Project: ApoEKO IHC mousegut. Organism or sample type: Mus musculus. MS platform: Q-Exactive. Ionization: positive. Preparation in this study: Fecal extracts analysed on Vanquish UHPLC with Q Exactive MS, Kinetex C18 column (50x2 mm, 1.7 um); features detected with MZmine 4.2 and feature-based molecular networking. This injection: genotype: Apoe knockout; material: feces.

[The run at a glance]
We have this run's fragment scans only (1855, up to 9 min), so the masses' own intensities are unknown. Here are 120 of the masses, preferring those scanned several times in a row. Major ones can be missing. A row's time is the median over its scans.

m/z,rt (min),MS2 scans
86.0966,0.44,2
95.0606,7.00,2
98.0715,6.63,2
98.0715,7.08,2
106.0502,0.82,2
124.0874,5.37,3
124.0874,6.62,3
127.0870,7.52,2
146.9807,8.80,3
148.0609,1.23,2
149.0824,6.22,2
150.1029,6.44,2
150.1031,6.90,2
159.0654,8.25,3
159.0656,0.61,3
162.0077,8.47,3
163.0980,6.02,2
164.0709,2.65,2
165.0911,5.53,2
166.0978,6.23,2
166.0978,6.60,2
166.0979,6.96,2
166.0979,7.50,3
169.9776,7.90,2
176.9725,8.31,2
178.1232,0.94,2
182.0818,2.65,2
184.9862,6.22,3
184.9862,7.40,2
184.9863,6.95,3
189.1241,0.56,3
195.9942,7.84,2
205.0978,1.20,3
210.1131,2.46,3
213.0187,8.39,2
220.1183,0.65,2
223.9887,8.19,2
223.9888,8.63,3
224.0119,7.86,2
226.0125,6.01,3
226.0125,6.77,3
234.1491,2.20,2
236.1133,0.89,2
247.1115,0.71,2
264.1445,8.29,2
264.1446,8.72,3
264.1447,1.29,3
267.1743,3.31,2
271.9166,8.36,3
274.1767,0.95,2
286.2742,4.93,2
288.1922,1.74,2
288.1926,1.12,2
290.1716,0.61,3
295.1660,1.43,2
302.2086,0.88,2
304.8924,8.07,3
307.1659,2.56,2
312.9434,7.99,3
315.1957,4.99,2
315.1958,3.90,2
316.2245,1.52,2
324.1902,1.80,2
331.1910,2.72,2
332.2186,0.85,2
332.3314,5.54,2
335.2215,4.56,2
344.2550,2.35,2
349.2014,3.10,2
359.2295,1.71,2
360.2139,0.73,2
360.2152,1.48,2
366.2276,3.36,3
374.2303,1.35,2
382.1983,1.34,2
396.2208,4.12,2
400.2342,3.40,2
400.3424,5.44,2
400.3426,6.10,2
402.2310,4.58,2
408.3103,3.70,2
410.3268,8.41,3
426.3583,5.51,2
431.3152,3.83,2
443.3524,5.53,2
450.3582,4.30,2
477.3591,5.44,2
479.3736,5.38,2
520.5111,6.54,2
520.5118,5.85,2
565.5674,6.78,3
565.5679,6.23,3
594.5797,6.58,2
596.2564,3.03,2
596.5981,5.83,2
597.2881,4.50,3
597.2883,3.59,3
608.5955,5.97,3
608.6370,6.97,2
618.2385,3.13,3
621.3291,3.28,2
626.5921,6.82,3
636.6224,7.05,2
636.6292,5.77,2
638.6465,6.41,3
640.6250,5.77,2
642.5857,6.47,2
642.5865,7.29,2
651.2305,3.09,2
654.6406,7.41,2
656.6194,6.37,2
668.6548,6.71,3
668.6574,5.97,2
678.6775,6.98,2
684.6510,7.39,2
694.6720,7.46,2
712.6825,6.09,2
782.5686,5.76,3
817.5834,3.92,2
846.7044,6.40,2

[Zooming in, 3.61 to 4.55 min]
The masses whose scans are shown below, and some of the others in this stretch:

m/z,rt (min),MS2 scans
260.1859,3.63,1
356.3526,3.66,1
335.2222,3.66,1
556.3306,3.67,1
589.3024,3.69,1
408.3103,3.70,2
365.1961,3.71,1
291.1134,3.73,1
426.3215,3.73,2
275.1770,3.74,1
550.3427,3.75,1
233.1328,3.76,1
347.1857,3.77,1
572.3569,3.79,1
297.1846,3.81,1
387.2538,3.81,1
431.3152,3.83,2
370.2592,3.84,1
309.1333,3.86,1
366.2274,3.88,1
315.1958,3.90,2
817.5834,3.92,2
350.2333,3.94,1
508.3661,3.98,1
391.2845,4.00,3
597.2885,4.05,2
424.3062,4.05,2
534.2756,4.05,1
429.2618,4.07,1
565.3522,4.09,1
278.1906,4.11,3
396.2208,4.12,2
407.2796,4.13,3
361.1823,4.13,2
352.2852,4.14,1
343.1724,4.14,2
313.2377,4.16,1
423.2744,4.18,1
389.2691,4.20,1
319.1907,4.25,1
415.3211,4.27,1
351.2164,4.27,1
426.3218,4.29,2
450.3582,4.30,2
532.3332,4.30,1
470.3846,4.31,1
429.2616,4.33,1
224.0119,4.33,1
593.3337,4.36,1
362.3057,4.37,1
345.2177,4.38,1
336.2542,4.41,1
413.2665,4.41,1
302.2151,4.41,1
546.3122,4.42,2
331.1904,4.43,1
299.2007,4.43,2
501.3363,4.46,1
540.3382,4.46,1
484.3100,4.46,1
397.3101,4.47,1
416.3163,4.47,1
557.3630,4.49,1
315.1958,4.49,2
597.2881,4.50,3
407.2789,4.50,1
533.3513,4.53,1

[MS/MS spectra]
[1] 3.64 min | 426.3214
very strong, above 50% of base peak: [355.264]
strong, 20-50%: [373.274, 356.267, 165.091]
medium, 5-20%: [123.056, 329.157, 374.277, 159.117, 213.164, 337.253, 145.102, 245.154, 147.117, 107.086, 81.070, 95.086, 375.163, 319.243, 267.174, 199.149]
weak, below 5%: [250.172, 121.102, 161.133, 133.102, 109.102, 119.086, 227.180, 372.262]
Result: cholic acid, CC(CCC(=O)O)C1CCC2C3C(O)CC4CC(O)CCC4(C)C3CC(O)C12C or a close isomer (C24H40O5, [M+NH4]+). Estimated probability 0.98. Class: Steroids and steroid derivatives.
Possible structures for C24H40O5 [M+NH4]+ (probability):
  45% cholic acid, CC(CCC(=O)O)C1CCC2C3C(O)CC4CC(O)CCC4(C)C3CC(O)C12C
  10% Muricholic acid, CC(CCC(=O)O)C1CCC2C3C(O)C(O)C4CC(O)CCC4(C)C3CCC12C
  7% CC(CCC(=O)O)C1C(O)CC2C3C(O)CC4CCCCC4(C)C3CC(O)C21C
  5% CC(CCC(=O)O)C1CC(O)C2C3CCC4CC(O)CCC4(C)C3C(O)CC12C
  4% 1,3,12-Trihydroxycholan-24-oic acid, CC(CCC(=O)O)C1CCC2C3CCC4CC(O)CC(O)C4(C)C3CC(O)C12C
  29% none of these
Peak formulas, by exact mass:
  373.274 = C24H37O3+ (loss of 2 H2O + NH3)
  355.264 = C24H35O2+
  337.253 = C24H33O+
  227.180 = C17H23+
  213.164 = C16H21+
  199.149 = C15H19+
  165.091 = C10H13O2+
  161.133 = C12H17+
  159.117 = C12H15+
  147.117 = C11H15+
  145.102 = C11H13+
  133.102 = C10H13+
  121.102 = C9H13+
  119.086 = C9H11+
  109.102 = C8H13+
  107.086 = C8H11+
  95.086 = C7H11+
  81.070 = C6H9+

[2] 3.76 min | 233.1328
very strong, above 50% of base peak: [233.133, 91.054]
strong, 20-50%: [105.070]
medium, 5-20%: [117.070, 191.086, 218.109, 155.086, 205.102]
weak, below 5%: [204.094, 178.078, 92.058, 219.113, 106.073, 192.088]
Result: Ion formula C18H17+; adduct and structure open. Estimated probability 1.00.
Peak formulas, by exact mass:
  233.133 = precursor
  218.109 = C17H14+•
  205.102 = C16H13+ (loss of C2H4)
  191.086 = C15H11+ (loss of C3H6)
  155.086 = C12H11+ (loss of C6H6)
  117.070 = C9H9+
  105.070 = C8H9+
  91.054 = C7H7+

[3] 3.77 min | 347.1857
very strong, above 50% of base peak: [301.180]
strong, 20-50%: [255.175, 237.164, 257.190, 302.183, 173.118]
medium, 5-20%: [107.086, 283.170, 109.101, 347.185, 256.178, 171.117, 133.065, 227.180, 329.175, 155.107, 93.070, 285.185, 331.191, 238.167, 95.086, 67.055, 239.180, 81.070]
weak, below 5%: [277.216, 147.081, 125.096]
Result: Ion formula C20H27O5+; adduct and structure open. Estimated probability 1.00.
Peak formulas, by exact mass:
  347.185 = precursor
  329.175 = C20H25O4+ (loss of H2O)
  301.180 = C19H25O3+ (loss of CH2O2)
  285.185 = C19H25O2+ (loss of CH2O3)
  283.170 = C19H23O2+ (loss of CH2O2 + H2O)
  257.190 = C18H25O+ (loss of C2H2O4)
  255.175 = C18H23O+ (loss of C2H4O4)
  239.180 = C18H23+
  237.164 = C18H21+
  227.180 = C17H23+
  173.118 = C9H17O3+
  171.117 = C13H15+
  155.107 = C9H15O2+
  147.081 = C10H11O+
  133.065 = C9H9O+
  125.096 = C8H13O+
  109.101 = C8H13+
  107.086 = C8H11+
  95.086 = C7H11+
  93.070 = C7H9+
  81.070 = C6H9+
  67.055 = C5H7+

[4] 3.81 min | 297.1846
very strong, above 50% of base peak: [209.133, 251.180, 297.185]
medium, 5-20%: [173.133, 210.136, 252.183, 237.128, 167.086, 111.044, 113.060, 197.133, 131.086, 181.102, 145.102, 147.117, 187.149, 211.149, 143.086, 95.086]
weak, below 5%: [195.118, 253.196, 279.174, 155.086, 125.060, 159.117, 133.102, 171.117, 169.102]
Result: Ion formula C20H25O2+; adduct and structure open. Estimated probability 1.00.
Peak formulas, by exact mass:
  297.185 = precursor
  279.174 = C20H23O+ (loss of H2O)
  253.196 = C19H25+ (loss of CO2)
  251.180 = C19H23+ (loss of CH2O2)
  237.128 = C17H17O+ (loss of C3H8O)
  211.149 = C16H19+ (loss of C4H6O2)
  209.133 = C16H17+ (loss of C4H8O2)
  197.133 = C15H17+
  195.118 = C15H15+
  187.149 = C14H19+
  181.102 = C14H13+
  173.133 = C13H17+
  171.117 = C13H15+
  169.102 = C13H13+
  167.086 = C13H11+
  159.117 = C12H15+
  155.086 = C12H11+
  147.117 = C11H15+
  145.102 = C11H13+
  143.086 = C11H11+
  133.102 = C10H13+
  131.086 = C10H11+
  125.060 = C7H9O2+
  113.060 = C6H9O2+
  111.044 = C6H7O2+
  95.086 = C7H11+

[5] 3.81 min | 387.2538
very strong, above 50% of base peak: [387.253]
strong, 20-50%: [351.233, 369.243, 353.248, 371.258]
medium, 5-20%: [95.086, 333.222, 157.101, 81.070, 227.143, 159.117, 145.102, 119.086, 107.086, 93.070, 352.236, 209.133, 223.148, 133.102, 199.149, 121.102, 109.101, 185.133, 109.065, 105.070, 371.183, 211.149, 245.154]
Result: Ion formula C24H35O4+; adduct and structure open. Estimated probability 1.00. Class: Steroids and steroid derivatives.
Peak formulas, by exact mass:
  387.253 = precursor
  369.243 = C24H33O3+ (loss of H2O)
  351.233 = C24H31O2+ (loss of 2 H2O)
  333.222 = C24H29O+ (loss of 3 H2O)
  245.154 = C16H21O2+
  227.143 = C16H19O+
  223.148 = C17H19+
  211.149 = C16H19+
  209.133 = C16H17+
  199.149 = C15H19+
  185.133 = C14H17+
  159.117 = C12H15+
  157.101 = C12H13+
  145.102 = C11H13+
  133.102 = C10H13+
  121.102 = C9H13+
  119.086 = C9H11+
  109.101 = C8H13+
  109.065 = C7H9O+
  107.086 = C8H11+
  105.070 = C8H9+
  95.086 = C7H11+
  93.070 = C7H9+
  81.070 = C6H9+

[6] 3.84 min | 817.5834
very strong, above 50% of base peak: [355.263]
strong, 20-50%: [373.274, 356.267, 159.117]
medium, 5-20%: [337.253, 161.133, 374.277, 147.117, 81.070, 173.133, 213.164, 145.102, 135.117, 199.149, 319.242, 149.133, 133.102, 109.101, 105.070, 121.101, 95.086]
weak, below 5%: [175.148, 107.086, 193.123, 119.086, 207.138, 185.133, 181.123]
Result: Ion formula C48H81O10+; adduct and structure open. Estimated probability 1.00. Class: Steroids and steroid derivatives.
Peak formulas, by exact mass:
  373.274 = C24H37O3+
  355.263 = C24H35O2+
  337.253 = C24H33O+
  319.242 = C24H31+
  213.164 = C16H21+
  207.138 = C13H19O2+
  199.149 = C15H19+
  193.123 = C12H17O2+
  185.133 = C14H17+
  181.123 = C11H17O2+
  175.148 = C13H19+
  173.133 = C13H17+
  161.133 = C12H17+
  159.117 = C12H15+
  149.133 = C11H17+
  147.117 = C11H15+
  145.102 = C11H13+
  135.117 = C10H15+
  133.102 = C10H13+
  121.101 = C9H13+
  119.086 = C9H11+
  109.101 = C8H13+
  107.086 = C8H11+
  105.070 = C8H9+
  95.086 = C7H11+
  81.070 = C6H9+

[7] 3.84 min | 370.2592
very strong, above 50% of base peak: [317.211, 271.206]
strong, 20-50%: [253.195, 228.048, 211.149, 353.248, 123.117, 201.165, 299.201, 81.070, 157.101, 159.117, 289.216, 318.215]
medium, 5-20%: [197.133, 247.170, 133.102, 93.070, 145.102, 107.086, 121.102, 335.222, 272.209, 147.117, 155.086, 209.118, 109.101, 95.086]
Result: Ion C20H36NO5+, likely [M+NH4]+ of C20H32O5; structure open. Estimated probability 0.96.
Peak formulas, by exact mass:
  335.222 = C20H31O4+ (loss of H2O + NH3)
  317.211 = C20H29O3+ (loss of 2 H2O + NH3)
  299.201 = C20H27O2+
  289.216 = C19H29O2+
  271.206 = C19H27O+
  253.195 = C19H25+
  209.118 = C12H17O3+
  201.165 = C15H21+
  197.133 = C15H17+
  159.117 = C12H15+
  157.101 = C12H13+
  155.086 = C12H11+
  147.117 = C11H15+
  145.102 = C11H13+
  133.102 = C10H13+
  123.117 = C9H15+
  121.102 = C9H13+
  109.101 = C8H13+
  107.086 = C8H11+
  95.086 = C7H11+
  93.070 = C7H9+
  81.070 = C6H9+

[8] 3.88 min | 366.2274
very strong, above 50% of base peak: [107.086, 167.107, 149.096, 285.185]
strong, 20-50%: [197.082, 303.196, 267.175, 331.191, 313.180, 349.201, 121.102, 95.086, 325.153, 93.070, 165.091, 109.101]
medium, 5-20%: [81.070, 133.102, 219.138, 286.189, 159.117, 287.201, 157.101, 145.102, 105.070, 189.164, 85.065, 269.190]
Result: Best ion formula, uncertain: C20H32NO5+. Estimated probability 0.85.
Peak formulas, by exact mass:
  349.201 = C20H29O5+ (loss of NH3)
  331.191 = C20H27O4+ (loss of H2O + NH3)
  313.180 = C20H25O3+ (loss of 2 H2O + NH3)
  303.196 = C19H27O3+ (loss of CH5NO2)
  287.201 = C19H27O2+ (loss of CH5NO3)
  285.185 = C19H25O2+
  269.190 = C19H25O+
  267.175 = C19H23O+
  219.138 = C14H19O2+
  197.082 = C10H13O4+
  189.164 = C14H21+
  167.107 = C10H15O2+
  165.091 = C10H13O2+
  159.117 = C12H15+
  157.101 = C12H13+
  149.096 = C10H13O+
  145.102 = C11H13+
  133.102 = C10H13+
  121.102 = C9H13+
  109.101 = C8H13+
  107.086 = C8H11+
  105.070 = C8H9+
  95.086 = C7H11+
  93.070 = C7H9+
  85.065 = C5H9O+
  81.070 = C6H9+

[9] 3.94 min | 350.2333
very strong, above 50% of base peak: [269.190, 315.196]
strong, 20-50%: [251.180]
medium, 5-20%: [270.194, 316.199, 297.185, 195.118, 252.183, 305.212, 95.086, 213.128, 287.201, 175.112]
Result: Tentatively CC(C)(O)c1ccc2c(c1)C(O)CC1C(C)(C(=O)O)CCCC21C or a related isomer (C20H28O4, [M+NH4]+). Estimated probability 0.65.
Possible structures for C20H28O4 [M+NH4]+ (probability):
  28% CC(C)(O)c1ccc2c(c1)C(O)CC1C(C)(C(=O)O)CCCC21C
  12% CC(CO)c1ccc2c(c1)C(O)CC1C(C)(C(=O)O)CCCC21C
  5% 1beta,7beta-Dihydroxydehydroabietic acid, CC(C)c1ccc2c(c1)C(O)CC1C(C)(C(=O)O)CCC(O)C21C
  3% CC(C)(O)c1ccc2c(c1)CCC1C(C)(C(=O)O)CCC(O)C21C
  3% CC(O)(CO)c1ccc2c(c1)CCC1C(C)(C(=O)O)CCCC21C
  49% none of these
Peak formulas, by exact mass:
  315.196 = C20H27O3+ (loss of H2O + NH3)
  305.212 = C19H29O3+ (loss of CH3NO)
  297.185 = C20H25O2+ (loss of 2 H2O + NH3)
  287.201 = C19H27O2+ (loss of CH5NO2)
  269.190 = C19H25O+
  251.180 = C19H23+
  175.112 = C12H15O+
  95.086 = C7H11+

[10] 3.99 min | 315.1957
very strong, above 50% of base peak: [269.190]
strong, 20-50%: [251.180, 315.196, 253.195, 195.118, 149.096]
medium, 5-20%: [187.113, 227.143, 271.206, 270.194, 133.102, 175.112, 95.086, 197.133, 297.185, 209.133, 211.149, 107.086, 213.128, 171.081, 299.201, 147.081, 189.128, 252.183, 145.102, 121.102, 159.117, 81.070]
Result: Appears at about the same time as scan 9, and the two masses fit one molecule, C20H28O4, as [M+NH4]+ there and [M+H-H2O]+ here. So this ion is probably C20H27O3+.
Peak formulas, by exact mass:
  315.196 = precursor
  297.185 = C20H25O2+ (loss of H2O)
  271.206 = C19H27O+ (loss of CO2)
  269.190 = C19H25O+ (loss of CH2O2)
  253.195 = C19H25+ (loss of CH2O3)
  251.180 = C19H23+ (loss of CH2O2 + H2O)
  227.143 = C16H19O+ (loss of C4H8O2)
  213.128 = C15H17O+
  211.149 = C16H19+
  209.133 = C16H17+
  197.133 = C15H17+
  195.118 = C15H15+
  189.128 = C13H17O+
  187.113 = C13H15O+
  175.112 = C12H15O+
  171.081 = C12H11O+
  159.117 = C12H15+
  149.096 = C10H13O+
  147.081 = C10H11O+
  145.102 = C11H13+
  133.102 = C10H13+
  121.102 = C9H13+
  107.086 = C8H11+
  95.086 = C7H11+
  81.070 = C6H9+

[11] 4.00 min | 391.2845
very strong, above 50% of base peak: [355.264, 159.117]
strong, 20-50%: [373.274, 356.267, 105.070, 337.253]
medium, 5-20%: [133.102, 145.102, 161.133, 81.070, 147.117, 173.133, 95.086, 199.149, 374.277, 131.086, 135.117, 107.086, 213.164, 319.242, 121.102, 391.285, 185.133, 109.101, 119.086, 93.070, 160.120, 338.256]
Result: Ion formula C24H39O4+; adduct and structure open. Estimated probability 1.00. Class: Steroids and steroid derivatives.
Peak formulas, by exact mass:
  391.285 = precursor
  373.274 = C24H37O3+ (loss of H2O)
  355.264 = C24H35O2+ (loss of 2 H2O)
  337.253 = C24H33O+ (loss of 3 H2O)
  319.242 = C24H31+
  213.164 = C16H21+
  199.149 = C15H19+
  185.133 = C14H17+
  173.133 = C13H17+
  161.133 = C12H17+
  159.117 = C12H15+
  147.117 = C11H15+
  145.102 = C11H13+
  135.117 = C10H15+
  133.102 = C10H13+
  131.086 = C10H11+
  121.102 = C9H13+
  119.086 = C9H11+
  109.101 = C8H13+
  107.086 = C8H11+
  105.070 = C8H9+
  95.086 = C7H11+
  93.070 = C7H9+
  81.070 = C6H9+

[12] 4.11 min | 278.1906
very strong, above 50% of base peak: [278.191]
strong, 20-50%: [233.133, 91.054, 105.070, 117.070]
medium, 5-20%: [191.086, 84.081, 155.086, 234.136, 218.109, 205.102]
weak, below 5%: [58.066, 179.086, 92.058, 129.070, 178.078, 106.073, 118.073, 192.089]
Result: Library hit: Amitriptyline; C20H23N; [M+H]+; CN(C)CCC=C1c2ccccc2CCc2ccccc21. (Dibenzocycloheptenes).
Peak formulas, by exact mass:
  278.191 = precursor
  233.133 = C18H17+ (loss of C2H7N)
  218.109 = C17H14+•
  205.102 = C16H13+ (loss of C4H11N)
  191.086 = C15H11+ (loss of C5H13N)
  179.086 = C14H11+ (loss of C6H13N)
  155.086 = C12H11+
  129.070 = C10H9+
  117.070 = C9H9+
  105.070 = C8H9+
  91.054 = C7H7+ benzyl/tropylium
  84.081 = C5H10N+
  58.066 = C3H8N+ dimethyliminium

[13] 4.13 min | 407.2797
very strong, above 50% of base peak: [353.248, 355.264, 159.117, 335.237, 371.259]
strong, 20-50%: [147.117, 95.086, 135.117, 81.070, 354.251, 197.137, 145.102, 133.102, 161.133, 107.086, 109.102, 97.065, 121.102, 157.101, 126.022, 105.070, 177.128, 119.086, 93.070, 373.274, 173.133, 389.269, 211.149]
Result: Level 3: C24H38O5 | [M+H]+ | CC12CCC3C(C(=O)C(O)C4CC(O)CCC43C)C1CCC2C(C)CCC(=O)O or isomer.
Peak formulas, by exact mass:
  389.269 = C24H37O4+ (loss of H2O)
  371.259 = C24H35O3+ (loss of 2 H2O)
  353.248 = C24H33O2+ (loss of 3 H2O)
  335.237 = C24H31O+
  211.149 = C16H19+
  177.128 = C12H17O+
  173.133 = C13H17+
  161.133 = C12H17+
  159.117 = C12H15+
  157.101 = C12H13+
  147.117 = C11H15+
  145.102 = C11H13+
  135.117 = C10H15+
  133.102 = C10H13+
  121.102 = C9H13+
  119.086 = C9H11+
  109.102 = C8H13+
  107.086 = C8H11+
  105.070 = C8H9+
  95.086 = C7H11+
  93.070 = C7H9+
  81.070 = C6H9+

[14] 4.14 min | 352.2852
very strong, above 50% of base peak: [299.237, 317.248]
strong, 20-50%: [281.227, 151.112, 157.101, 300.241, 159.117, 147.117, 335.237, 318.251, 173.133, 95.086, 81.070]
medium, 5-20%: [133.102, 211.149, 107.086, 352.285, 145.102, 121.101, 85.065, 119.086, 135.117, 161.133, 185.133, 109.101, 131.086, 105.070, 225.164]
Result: Ion C21H38NO3+, likely [M+NH4]+ of C21H34O3; structure open. Estimated probability 0.91. Class: Steroids and steroid derivatives.
Possible structures for C21H34O3 [M+NH4]+ (probability):
  14% 5alpha-pregnan-3alpha,11beta-diol-20-one, CC(=O)C1CCC2C3CCC4CC(O)CCC4(C)C3C(O)CC12C
  10% CC(=O)C1CCC2C3CC(O)C4CC(O)CCC4(C)C3CCC12C
  4% 3alpha,12alpha-Dihydroxy-5beta-pregnan-20-one, CC(=O)C1CCC2C3CCC4CC(O)CCC4(C)C3CC(O)C12C
  4% CC(=O)C1(O)CCC2C3CCC4CC(O)CCC4(C)C3CCC21C
  68% none of these
Peak formulas, by exact mass:
  352.285 = precursor
  317.248 = C21H33O2+ (loss of H2O + NH3)
  299.237 = C21H31O+ (loss of 2 H2O + NH3)
  281.227 = C21H29+
  185.133 = C14H17+
  173.133 = C13H17+
  161.133 = C12H17+
  159.117 = C12H15+
  157.101 = C12H13+
  151.112 = C10H15O+
  147.117 = C11H15+
  145.102 = C11H13+
  135.117 = C10H15+
  133.102 = C10H13+
  131.086 = C10H11+
  121.101 = C9H13+
  119.086 = C9H11+
  109.101 = C8H13+
  107.086 = C8H11+
  105.070 = C8H9+
  95.086 = C7H11+
  85.065 = C5H9O+
  81.070 = C6H9+

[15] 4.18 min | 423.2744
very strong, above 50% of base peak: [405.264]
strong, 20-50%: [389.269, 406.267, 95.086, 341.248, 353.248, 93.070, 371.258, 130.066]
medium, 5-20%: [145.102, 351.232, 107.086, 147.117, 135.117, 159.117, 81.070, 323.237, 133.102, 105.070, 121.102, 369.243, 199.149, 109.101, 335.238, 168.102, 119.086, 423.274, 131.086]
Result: Ion C24H39O6+, likely [M+H]+ of C24H38O6; structure open. Estimated probability 0.94.
Peak formulas, by exact mass:
  423.274 = precursor
  405.264 = C24H37O5+ (loss of H2O)
  369.243 = C24H33O3+ (loss of 3 H2O)
  351.232 = C24H31O2+
  341.248 = C23H33O2+
  323.237 = C23H31O+
  199.149 = C15H19+
  159.117 = C12H15+
  147.117 = C11H15+
  145.102 = C11H13+
  135.117 = C10H15+
  133.102 = C10H13+
  131.086 = C10H11+
  121.102 = C9H13+
  119.086 = C9H11+
  109.101 = C8H13+
  107.086 = C8H11+
  105.070 = C8H9+
  95.086 = C7H11+
  93.070 = C7H9+
  81.070 = C6H9+

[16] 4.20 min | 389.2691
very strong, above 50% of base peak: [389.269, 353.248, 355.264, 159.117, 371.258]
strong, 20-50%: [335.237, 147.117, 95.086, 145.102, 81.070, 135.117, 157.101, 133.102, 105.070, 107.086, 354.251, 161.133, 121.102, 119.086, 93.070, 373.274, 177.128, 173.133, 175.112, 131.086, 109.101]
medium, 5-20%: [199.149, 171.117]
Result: Appears at about the same time as scan 13, and together they fit one molecule, C24H38O5, as [M+H]+ there and [M+H-H2O]+ here. The ion is then C24H37O4+.
Peak formulas, by exact mass:
  389.269 = precursor
  371.258 = C24H35O3+ (loss of H2O)
  353.248 = C24H33O2+ (loss of 2 H2O)
  335.237 = C24H31O+ (loss of 3 H2O)
  199.149 = C15H19+
  177.128 = C12H17O+
  175.112 = C12H15O+
  173.133 = C13H17+
  171.117 = C13H15+
  161.133 = C12H17+
  159.117 = C12H15+
  157.101 = C12H13+
  147.117 = C11H15+
  145.102 = C11H13+
  135.117 = C10H15+
  133.102 = C10H13+
  131.086 = C10H11+
  121.102 = C9H13+
  119.086 = C9H11+
  109.101 = C8H13+
  107.086 = C8H11+
  105.070 = C8H9+
  95.086 = C7H11+
  93.070 = C7H9+
  81.070 = C6H9+

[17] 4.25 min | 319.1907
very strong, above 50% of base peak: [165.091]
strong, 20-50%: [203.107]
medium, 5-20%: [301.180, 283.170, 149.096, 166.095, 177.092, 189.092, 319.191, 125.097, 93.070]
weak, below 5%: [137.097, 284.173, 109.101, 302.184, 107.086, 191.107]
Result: Ion formula C19H27O4+; adduct and structure open. Estimated probability 1.00.
Peak formulas, by exact mass:
  319.191 = precursor
  301.180 = C19H25O3+ (loss of H2O)
  283.170 = C19H23O2+ (loss of 2 H2O)
  203.107 = C13H15O2+
  191.107 = C12H15O2+
  189.092 = C12H13O2+
  177.092 = C11H13O2+
  165.091 = C10H13O2+
  149.096 = C10H13O+
  137.097 = C9H13O+
  125.097 = C8H13O+
  109.101 = C8H13+
  107.086 = C8H11+
  93.070 = C7H9+

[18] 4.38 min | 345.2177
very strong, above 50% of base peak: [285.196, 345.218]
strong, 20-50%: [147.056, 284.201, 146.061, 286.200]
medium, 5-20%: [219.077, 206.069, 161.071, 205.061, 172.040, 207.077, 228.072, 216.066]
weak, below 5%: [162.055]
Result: Ion C20H29N2O3+, likely [M+H]+ of C20H28N2O3; structure open. Estimated probability 0.86.
Peak formulas, by exact mass:
  345.218 = precursor
  285.196 = C18H25N2O+ (loss of C2H4O2)
  284.201 = C19H26NO+ (loss of CH3NO2)
  219.077 = C11H11N2O3+
  216.066 = C12H10NO3+
  207.077 = C10H11N2O3+
  206.069 = C10H10N2O3+•
  205.061 = C10H9N2O3+
  172.040 = C10H6NO2+
  162.055 = C9H8NO2+
  161.071 = C9H9N2O+
  147.056 = C8H7N2O+
  146.061 = C9H8NO+

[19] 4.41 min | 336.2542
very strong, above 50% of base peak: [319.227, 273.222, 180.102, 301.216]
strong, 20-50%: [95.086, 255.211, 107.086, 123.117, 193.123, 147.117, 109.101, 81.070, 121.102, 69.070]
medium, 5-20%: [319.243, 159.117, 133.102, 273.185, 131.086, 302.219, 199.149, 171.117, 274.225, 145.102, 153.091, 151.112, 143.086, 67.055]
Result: Ion formula C20H34NO3+; adduct and structure open. Estimated probability 1.00. Class: Prenol lipids.
Peak formulas, by exact mass:
  319.227 = C20H31O3+ (loss of NH3)
  301.216 = C20H29O2+ (loss of H2O + NH3)
  273.222 = C19H29O+ (loss of CH5NO2)
  273.185 = C18H25O2+
  255.211 = C19H27+
  193.123 = C12H17O2+
  180.102 = C10H14NO2+
  171.117 = C13H15+
  159.117 = C12H15+
  153.091 = C9H13O2+
  151.112 = C10H15O+
  147.117 = C11H15+
  145.102 = C11H13+
  143.086 = C11H11+
  133.102 = C10H13+
  131.086 = C10H11+
  123.117 = C9H15+
  121.102 = C9H13+
  109.101 = C8H13+
  107.086 = C8H11+
  95.086 = C7H11+
  81.070 = C6H9+
  69.070 = C5H9+
  67.055 = C5H7+

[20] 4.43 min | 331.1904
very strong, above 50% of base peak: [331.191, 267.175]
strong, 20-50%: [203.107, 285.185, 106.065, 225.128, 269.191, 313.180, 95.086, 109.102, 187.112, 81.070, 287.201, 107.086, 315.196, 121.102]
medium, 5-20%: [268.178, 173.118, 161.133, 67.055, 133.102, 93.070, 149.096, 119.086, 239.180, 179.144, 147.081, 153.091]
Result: Ion formula C20H27O4+; adduct and structure open. Estimated probability 0.99. Class: Prenol lipids.
Peak formulas, by exact mass:
  331.191 = precursor
  313.180 = C20H25O3+ (loss of H2O)
  287.201 = C19H27O2+ (loss of CO2)
  285.185 = C19H25O2+ (loss of CH2O2)
  269.191 = C19H25O+ (loss of CH2O3)
  267.175 = C19H23O+ (loss of CH2O2 + H2O)
  239.180 = C18H23+ (loss of C2H4O4)
  225.128 = C16H17O+
  203.107 = C13H15O2+
  187.112 = C13H15O+
  179.144 = C12H19O+
  173.118 = C9H17O3+
  161.133 = C12H17+
  153.091 = C9H13O2+
  149.096 = C10H13O+
  147.081 = C10H11O+
  133.102 = C10H13+
  121.102 = C9H13+
  119.086 = C9H11+
  109.102 = C8H13+
  107.086 = C8H11+
  95.086 = C7H11+
  93.070 = C7H9+
  81.070 = C6H9+
  67.055 = C5H7+

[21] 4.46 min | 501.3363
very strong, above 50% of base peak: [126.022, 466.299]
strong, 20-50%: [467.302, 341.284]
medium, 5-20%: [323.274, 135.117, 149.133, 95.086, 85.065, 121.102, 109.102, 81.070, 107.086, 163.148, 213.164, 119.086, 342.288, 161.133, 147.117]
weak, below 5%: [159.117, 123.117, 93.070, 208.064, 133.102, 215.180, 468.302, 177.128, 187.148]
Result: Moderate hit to Taurolithocholic acid, C1CC2C(CCC3CC(O)CCC32C)C2CCC(C(C)CCC(=O)NCCS(=O)(=O)O)C12C; C26H45NO5S as [M+NH4]+. The formula is firmer than the structure. Alternative with the same formula: (((7b)-7-hydroxy-24-oxocholan-24-yl)amino)ethanesulfonic acid (CC(CCC(=O)NCCS(=O)(=O)O)C1CCC2C3C(O)CC4CCCCC4(C)C3CCC12C).
Peak formulas, by exact mass:
  341.284 = C24H37O+
  323.274 = C24H35+
  215.180 = C16H23+
  213.164 = C16H21+
  208.064 = C7H14NO4S+
  187.148 = C14H19+
  177.128 = C12H17O+
  163.148 = C12H19+
  161.133 = C12H17+
  159.117 = C12H15+
  149.133 = C11H17+
  147.117 = C11H15+
  135.117 = C10H15+
  133.102 = C10H13+
  126.022 = C2H8NO3S+
  123.117 = C9H15+
  121.102 = C9H13+
  119.086 = C9H11+
  109.102 = C8H13+
  107.086 = C8H11+
  95.086 = C7H11+
  93.070 = C7H9+
  85.065 = C5H9O+
  81.070 = C6H9+

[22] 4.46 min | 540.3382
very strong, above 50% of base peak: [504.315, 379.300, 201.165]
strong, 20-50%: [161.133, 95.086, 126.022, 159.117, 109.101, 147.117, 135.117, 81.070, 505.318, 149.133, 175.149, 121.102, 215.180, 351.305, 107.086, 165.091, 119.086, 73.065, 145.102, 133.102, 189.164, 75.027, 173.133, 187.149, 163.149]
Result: Ion formula C29H50NO6S+; adduct and structure open. This ion alone may not settle the call. Estimated probability 0.95.
Peak formulas, by exact mass:
  504.315 = C29H46NO4S+ (loss of 2 H2O)
  379.300 = C27H39O+
  351.305 = C26H39+
  215.180 = C16H23+
  201.165 = C15H21+
  189.164 = C14H21+
  187.149 = C14H19+
  175.149 = C13H19+
  173.133 = C13H17+
  165.091 = C10H13O2+
  163.149 = C12H19+
  161.133 = C12H17+
  159.117 = C12H15+
  149.133 = C11H17+
  147.117 = C11H15+
  145.102 = C11H13+
  135.117 = C10H15+
  133.102 = C10H13+
  126.022 = C2H8NO3S+
  121.102 = C9H13+
  119.086 = C9H11+
  109.101 = C8H13+
  107.086 = C8H11+
  95.086 = C7H11+
  81.070 = C6H9+
  75.027 = C3H7S+
  73.065 = C4H9O+

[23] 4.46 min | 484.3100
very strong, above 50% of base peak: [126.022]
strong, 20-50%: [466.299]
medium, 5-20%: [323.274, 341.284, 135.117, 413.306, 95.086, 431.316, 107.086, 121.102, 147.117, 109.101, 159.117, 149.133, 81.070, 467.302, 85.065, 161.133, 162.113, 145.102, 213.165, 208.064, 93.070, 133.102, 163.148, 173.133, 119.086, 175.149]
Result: Appears at about the same time as scan 21, and together they fit one molecule, C26H45NO5S, as [M+NH4]+ there and [M+H]+ here. Level 3: C26H45NO5S | [M+H]+ | Taurolithocholic acid or isomer | CC(CCC(=O)NCCS(=O)(=O)O)C1CCC2C3CCC4CC(O)CCC4(C)C3CCC12C. (Lipids and lipid-like molecules / Steroids and steroid derivatives).
Peak formulas, by exact mass:
  341.284 = C24H37O+
  323.274 = C24H35+
  213.165 = C16H21+
  208.064 = C7H14NO4S+
  175.149 = C13H19+
  173.133 = C13H17+
  163.148 = C12H19+
  161.133 = C12H17+
  159.117 = C12H15+
  149.133 = C11H17+
  147.117 = C11H15+
  145.102 = C11H13+
  135.117 = C10H15+
  133.102 = C10H13+
  126.022 = C2H8NO3S+
  121.102 = C9H13+
  119.086 = C9H11+
  109.101 = C8H13+
  107.086 = C8H11+
  95.086 = C7H11+
  93.070 = C7H9+
  85.065 = C5H9O+
  81.070 = C6H9+

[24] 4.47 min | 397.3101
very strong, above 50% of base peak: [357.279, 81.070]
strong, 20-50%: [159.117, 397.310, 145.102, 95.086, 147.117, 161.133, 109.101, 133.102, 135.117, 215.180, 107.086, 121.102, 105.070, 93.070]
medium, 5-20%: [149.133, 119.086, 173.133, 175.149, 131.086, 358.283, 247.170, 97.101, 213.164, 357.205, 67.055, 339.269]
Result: Ion formula C27H41O2+; adduct and structure open. Estimated probability 1.00. Class: Steroids and steroid derivatives.
Possible structures (probability):
  22% 3beta,7alpha-Dihydroxy-5-cholestenoate, CC(CCCC(C)C1CCC2C3C(O)C=C4CC(O)CCC4(C)C3CCC12C)C(=O)O as [M+H-2H2O]+
  4% CC(CCCC(C)C1CCC2C3C=CC4=CC(O)CCC4(C)C3CCC12C)C(=O)O as [M+H-H2O]+
  4% 3beta,4beta-dihydroxycholest-5-en-26-oate, CC(CCCC(C)C1CCC2C3CC=C4C(O)C(O)CCC4(C)C3CCC12C)C(=O)O as [M+H-2H2O]+
  70% none of these
Peak formulas, by exact mass:
  397.310 = precursor
  357.279 = C24H37O2+ (loss of C3H4)
  339.269 = C24H35O+ (loss of C3H6O)
  247.170 = C16H23O2+
  215.180 = C16H23+
  213.164 = C16H21+
  175.149 = C13H19+
  173.133 = C13H17+
  161.133 = C12H17+
  159.117 = C12H15+
  149.133 = C11H17+
  147.117 = C11H15+
  145.102 = C11H13+
  135.117 = C10H15+
  133.102 = C10H13+
  131.086 = C10H11+
  121.102 = C9H13+
  119.086 = C9H11+
  109.101 = C8H13+
  107.086 = C8H11+
  105.070 = C8H9+
  97.101 = C7H13+
  95.086 = C7H11+
  93.070 = C7H9+
  81.070 = C6H9+
  67.055 = C5H7+

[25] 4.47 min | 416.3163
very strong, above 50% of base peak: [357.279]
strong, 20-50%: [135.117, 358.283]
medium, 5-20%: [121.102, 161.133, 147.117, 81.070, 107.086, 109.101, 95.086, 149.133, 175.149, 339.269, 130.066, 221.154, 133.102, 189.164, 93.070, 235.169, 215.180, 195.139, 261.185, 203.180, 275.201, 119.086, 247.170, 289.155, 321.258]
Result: Ion formula C26H42NO3+; adduct and structure open. Estimated probability 0.96.
Peak formulas, by exact mass:
  357.279 = C24H37O2+ (loss of C2H5NO)
  339.269 = C24H35O+ (loss of C2H7NO2)
  321.258 = C24H33+
  275.201 = C18H27O2+
  261.185 = C17H25O2+
  247.170 = C16H23O2+
  235.169 = C15H23O2+
  221.154 = C14H21O2+
  215.180 = C16H23+
  203.180 = C15H23+
  195.139 = C12H19O2+
  189.164 = C14H21+
  175.149 = C13H19+
  161.133 = C12H17+
  149.133 = C11H17+
  147.117 = C11H15+
  135.117 = C10H15+
  133.102 = C10H13+
  130.066 = C9H8N+
  121.102 = C9H13+
  119.086 = C9H11+
  109.101 = C8H13+
  107.086 = C8H11+
  95.086 = C7H11+
  93.070 = C7H9+
  81.070 = C6H9+

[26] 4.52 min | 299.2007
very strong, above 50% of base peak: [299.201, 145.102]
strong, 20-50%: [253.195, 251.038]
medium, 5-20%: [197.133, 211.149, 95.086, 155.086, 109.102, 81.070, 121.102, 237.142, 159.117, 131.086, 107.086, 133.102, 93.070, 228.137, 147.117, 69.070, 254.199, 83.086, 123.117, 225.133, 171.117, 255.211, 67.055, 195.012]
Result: Ion formula C20H27O2+; adduct and structure open. Estimated probability 1.00.
Possible structures (probability):
  20% CC(C)(O)c1ccc2c(c1)CCC1C(C)(C(=O)O)CCCC21C as [M+H-H2O]+
  7% CC(C)c1ccc2c(c1)C(O)CC1C(C)(C(=O)O)CCCC21C as [M+H-H2O]+
  7% CC(C)c1ccc2c(c1)CC=C1C(C)(C(=O)O)CCCC12C as [M+H]+
  66% none of these
Peak formulas, by exact mass:
  299.201 = precursor
  255.211 = C19H27+ (loss of CO2)
  253.195 = C19H25+ (loss of CH2O2)
  211.149 = C16H19+ (loss of C4H8O2)
  197.133 = C15H17+
  171.117 = C13H15+
  159.117 = C12H15+
  155.086 = C12H11+
  147.117 = C11H15+
  145.102 = C11H13+
  133.102 = C10H13+
  131.086 = C10H11+
  123.117 = C9H15+
  121.102 = C9H13+
  109.102 = C8H13+
  107.086 = C8H11+
  95.086 = C7H11+
  93.070 = C7H9+
  83.086 = C6H11+
  81.070 = C6H9+
  69.070 = C5H9+
  67.055 = C5H7+

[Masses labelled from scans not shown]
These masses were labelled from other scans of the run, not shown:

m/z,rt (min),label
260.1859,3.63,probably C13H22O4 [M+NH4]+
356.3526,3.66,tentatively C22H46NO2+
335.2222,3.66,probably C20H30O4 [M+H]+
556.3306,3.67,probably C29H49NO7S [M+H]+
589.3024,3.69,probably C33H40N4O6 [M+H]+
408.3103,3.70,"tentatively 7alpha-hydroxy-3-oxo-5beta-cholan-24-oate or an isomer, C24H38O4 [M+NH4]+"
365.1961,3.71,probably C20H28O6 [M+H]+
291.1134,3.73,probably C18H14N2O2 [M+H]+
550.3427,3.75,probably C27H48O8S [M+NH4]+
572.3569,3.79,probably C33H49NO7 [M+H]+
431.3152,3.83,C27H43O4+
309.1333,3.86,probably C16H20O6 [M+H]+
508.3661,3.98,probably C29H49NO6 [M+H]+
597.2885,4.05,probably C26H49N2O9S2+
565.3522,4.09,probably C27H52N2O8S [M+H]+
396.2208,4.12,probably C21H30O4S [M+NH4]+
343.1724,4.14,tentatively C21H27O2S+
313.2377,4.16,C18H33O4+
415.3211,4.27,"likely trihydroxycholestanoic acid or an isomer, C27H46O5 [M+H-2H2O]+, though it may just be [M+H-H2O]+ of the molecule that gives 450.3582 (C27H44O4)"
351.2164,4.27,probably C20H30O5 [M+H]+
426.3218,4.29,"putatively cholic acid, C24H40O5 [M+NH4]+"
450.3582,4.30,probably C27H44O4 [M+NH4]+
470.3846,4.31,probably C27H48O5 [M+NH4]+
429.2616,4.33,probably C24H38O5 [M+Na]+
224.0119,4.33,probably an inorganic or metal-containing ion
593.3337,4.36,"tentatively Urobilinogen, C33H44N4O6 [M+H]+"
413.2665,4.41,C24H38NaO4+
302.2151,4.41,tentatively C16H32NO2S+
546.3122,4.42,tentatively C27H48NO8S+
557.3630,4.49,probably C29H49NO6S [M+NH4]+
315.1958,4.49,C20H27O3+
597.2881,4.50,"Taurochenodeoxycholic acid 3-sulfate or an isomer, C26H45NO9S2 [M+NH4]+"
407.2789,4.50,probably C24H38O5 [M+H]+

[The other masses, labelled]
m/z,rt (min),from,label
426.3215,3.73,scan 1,"cholic acid or an isomer, C24H40O5 [M+NH4]+"
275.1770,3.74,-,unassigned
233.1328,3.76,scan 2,C18H17+
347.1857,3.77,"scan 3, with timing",probably [M+H-H2O]+ of the molecule that gives 365.1961 (C20H28O6)
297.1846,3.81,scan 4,C20H25O2+
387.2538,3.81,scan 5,C24H35O4+
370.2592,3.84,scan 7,probably C20H32O5 [M+NH4]+
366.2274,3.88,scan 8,tentatively C20H32NO5+
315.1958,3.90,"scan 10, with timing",probably [M+H-H2O]+ of the molecule that gives 350.2333 (C20H28O4)
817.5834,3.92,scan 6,C48H81O10+
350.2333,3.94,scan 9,"tentatively CC(C)(O)c1ccc2c(c1)C(O)CC1C(C)(C(=O)O)CCCC21C or an isomer, C20H28O4 [M+NH4]+"
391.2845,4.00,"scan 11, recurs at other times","C24H39O4+ (perhaps background, or a peak's tail)"
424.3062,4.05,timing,probably [M+NH4]+ of the molecule that gives 407.2796 (C24H38O5)
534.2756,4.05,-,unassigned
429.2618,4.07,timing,probably [M+Na]+ of the molecule that gives 407.2796 (C24H38O5)
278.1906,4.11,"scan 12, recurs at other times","putatively Amitriptyline, C20H23N [M+H]+ (perhaps background, or a peak's tail)"
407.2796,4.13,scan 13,"tentatively CC(CCC(=O)O)C1CCC2C3C(=O)C(O)C4CC(O)CCC4(C)C3CCC12C or an isomer, C24H38O5 [M+H]+"
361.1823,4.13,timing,probably [M+H-H2O]+ of the molecule that gives 396.2208 (C21H30O4S)
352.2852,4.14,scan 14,probably C21H34O3 [M+NH4]+
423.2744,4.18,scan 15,probably C24H38O6 [M+H]+
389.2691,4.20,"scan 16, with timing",probably [M+H-H2O]+ of the molecule that gives 407.2796 (C24H38O5)
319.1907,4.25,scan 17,C19H27O4+
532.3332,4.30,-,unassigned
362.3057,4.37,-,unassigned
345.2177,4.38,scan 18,probably C20H28N2O3 [M+H]+
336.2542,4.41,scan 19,C20H34NO3+
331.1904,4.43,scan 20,C20H27O4+
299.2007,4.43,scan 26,C20H27O2+
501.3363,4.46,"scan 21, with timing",probably [M+NH4]+ of the molecule that gives 484.3100 (tentatively Taurolithocholic acid or an isomer)
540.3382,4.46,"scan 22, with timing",probably [M+H]+ of the molecule that gives 557.3630 (C29H49NO6S)
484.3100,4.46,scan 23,"tentatively Taurolithocholic acid or an isomer, C26H45NO5S [M+H]+"
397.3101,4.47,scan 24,C27H41O2+
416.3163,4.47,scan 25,C26H42NO3+
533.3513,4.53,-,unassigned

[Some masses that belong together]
- At 3.71 min, 2 masses probably come from one molecule, C20H28O6: 365.1961 [M+H]+ and 347.1857 [M+H-H2O]+.
- At 3.94 min, 2 masses probably come from one molecule, tentatively CC(C)(O)c1ccc2c(c1)C(O)CC1C(C)(C(=O)O)CCCC21C or an isomer (C20H28O4): 350.2333 [M+NH4]+ and 315.1958 [M+H-H2O]+.
- At 4.12 min, 2 masses probably come from one molecule, C21H30O4S: 396.2208 [M+NH4]+ and 361.1823 [M+H-H2O]+.
- At 4.13 min, 4 masses probably come from one molecule, tentatively CC(CCC(=O)O)C1CCC2C3C(=O)C(O)C4CC(O)CCC4(C)C3CCC12C or an isomer (C24H38O5): 407.2796 [M+H]+, 429.2618 [M+Na]+, 424.3062 [M+NH4]+ and 389.2691 [M+H-H2O]+.
- At 4.46 min, 2 masses probably come from one molecule, tentatively Taurolithocholic acid or an isomer (C26H45NO5S): 484.3100 [M+H]+ and 501.3363 [M+NH4]+.
- At 4.49 min, 2 masses probably come from one molecule, C29H49NO6S: 557.3630 [M+NH4]+ and 540.3382 [M+H]+.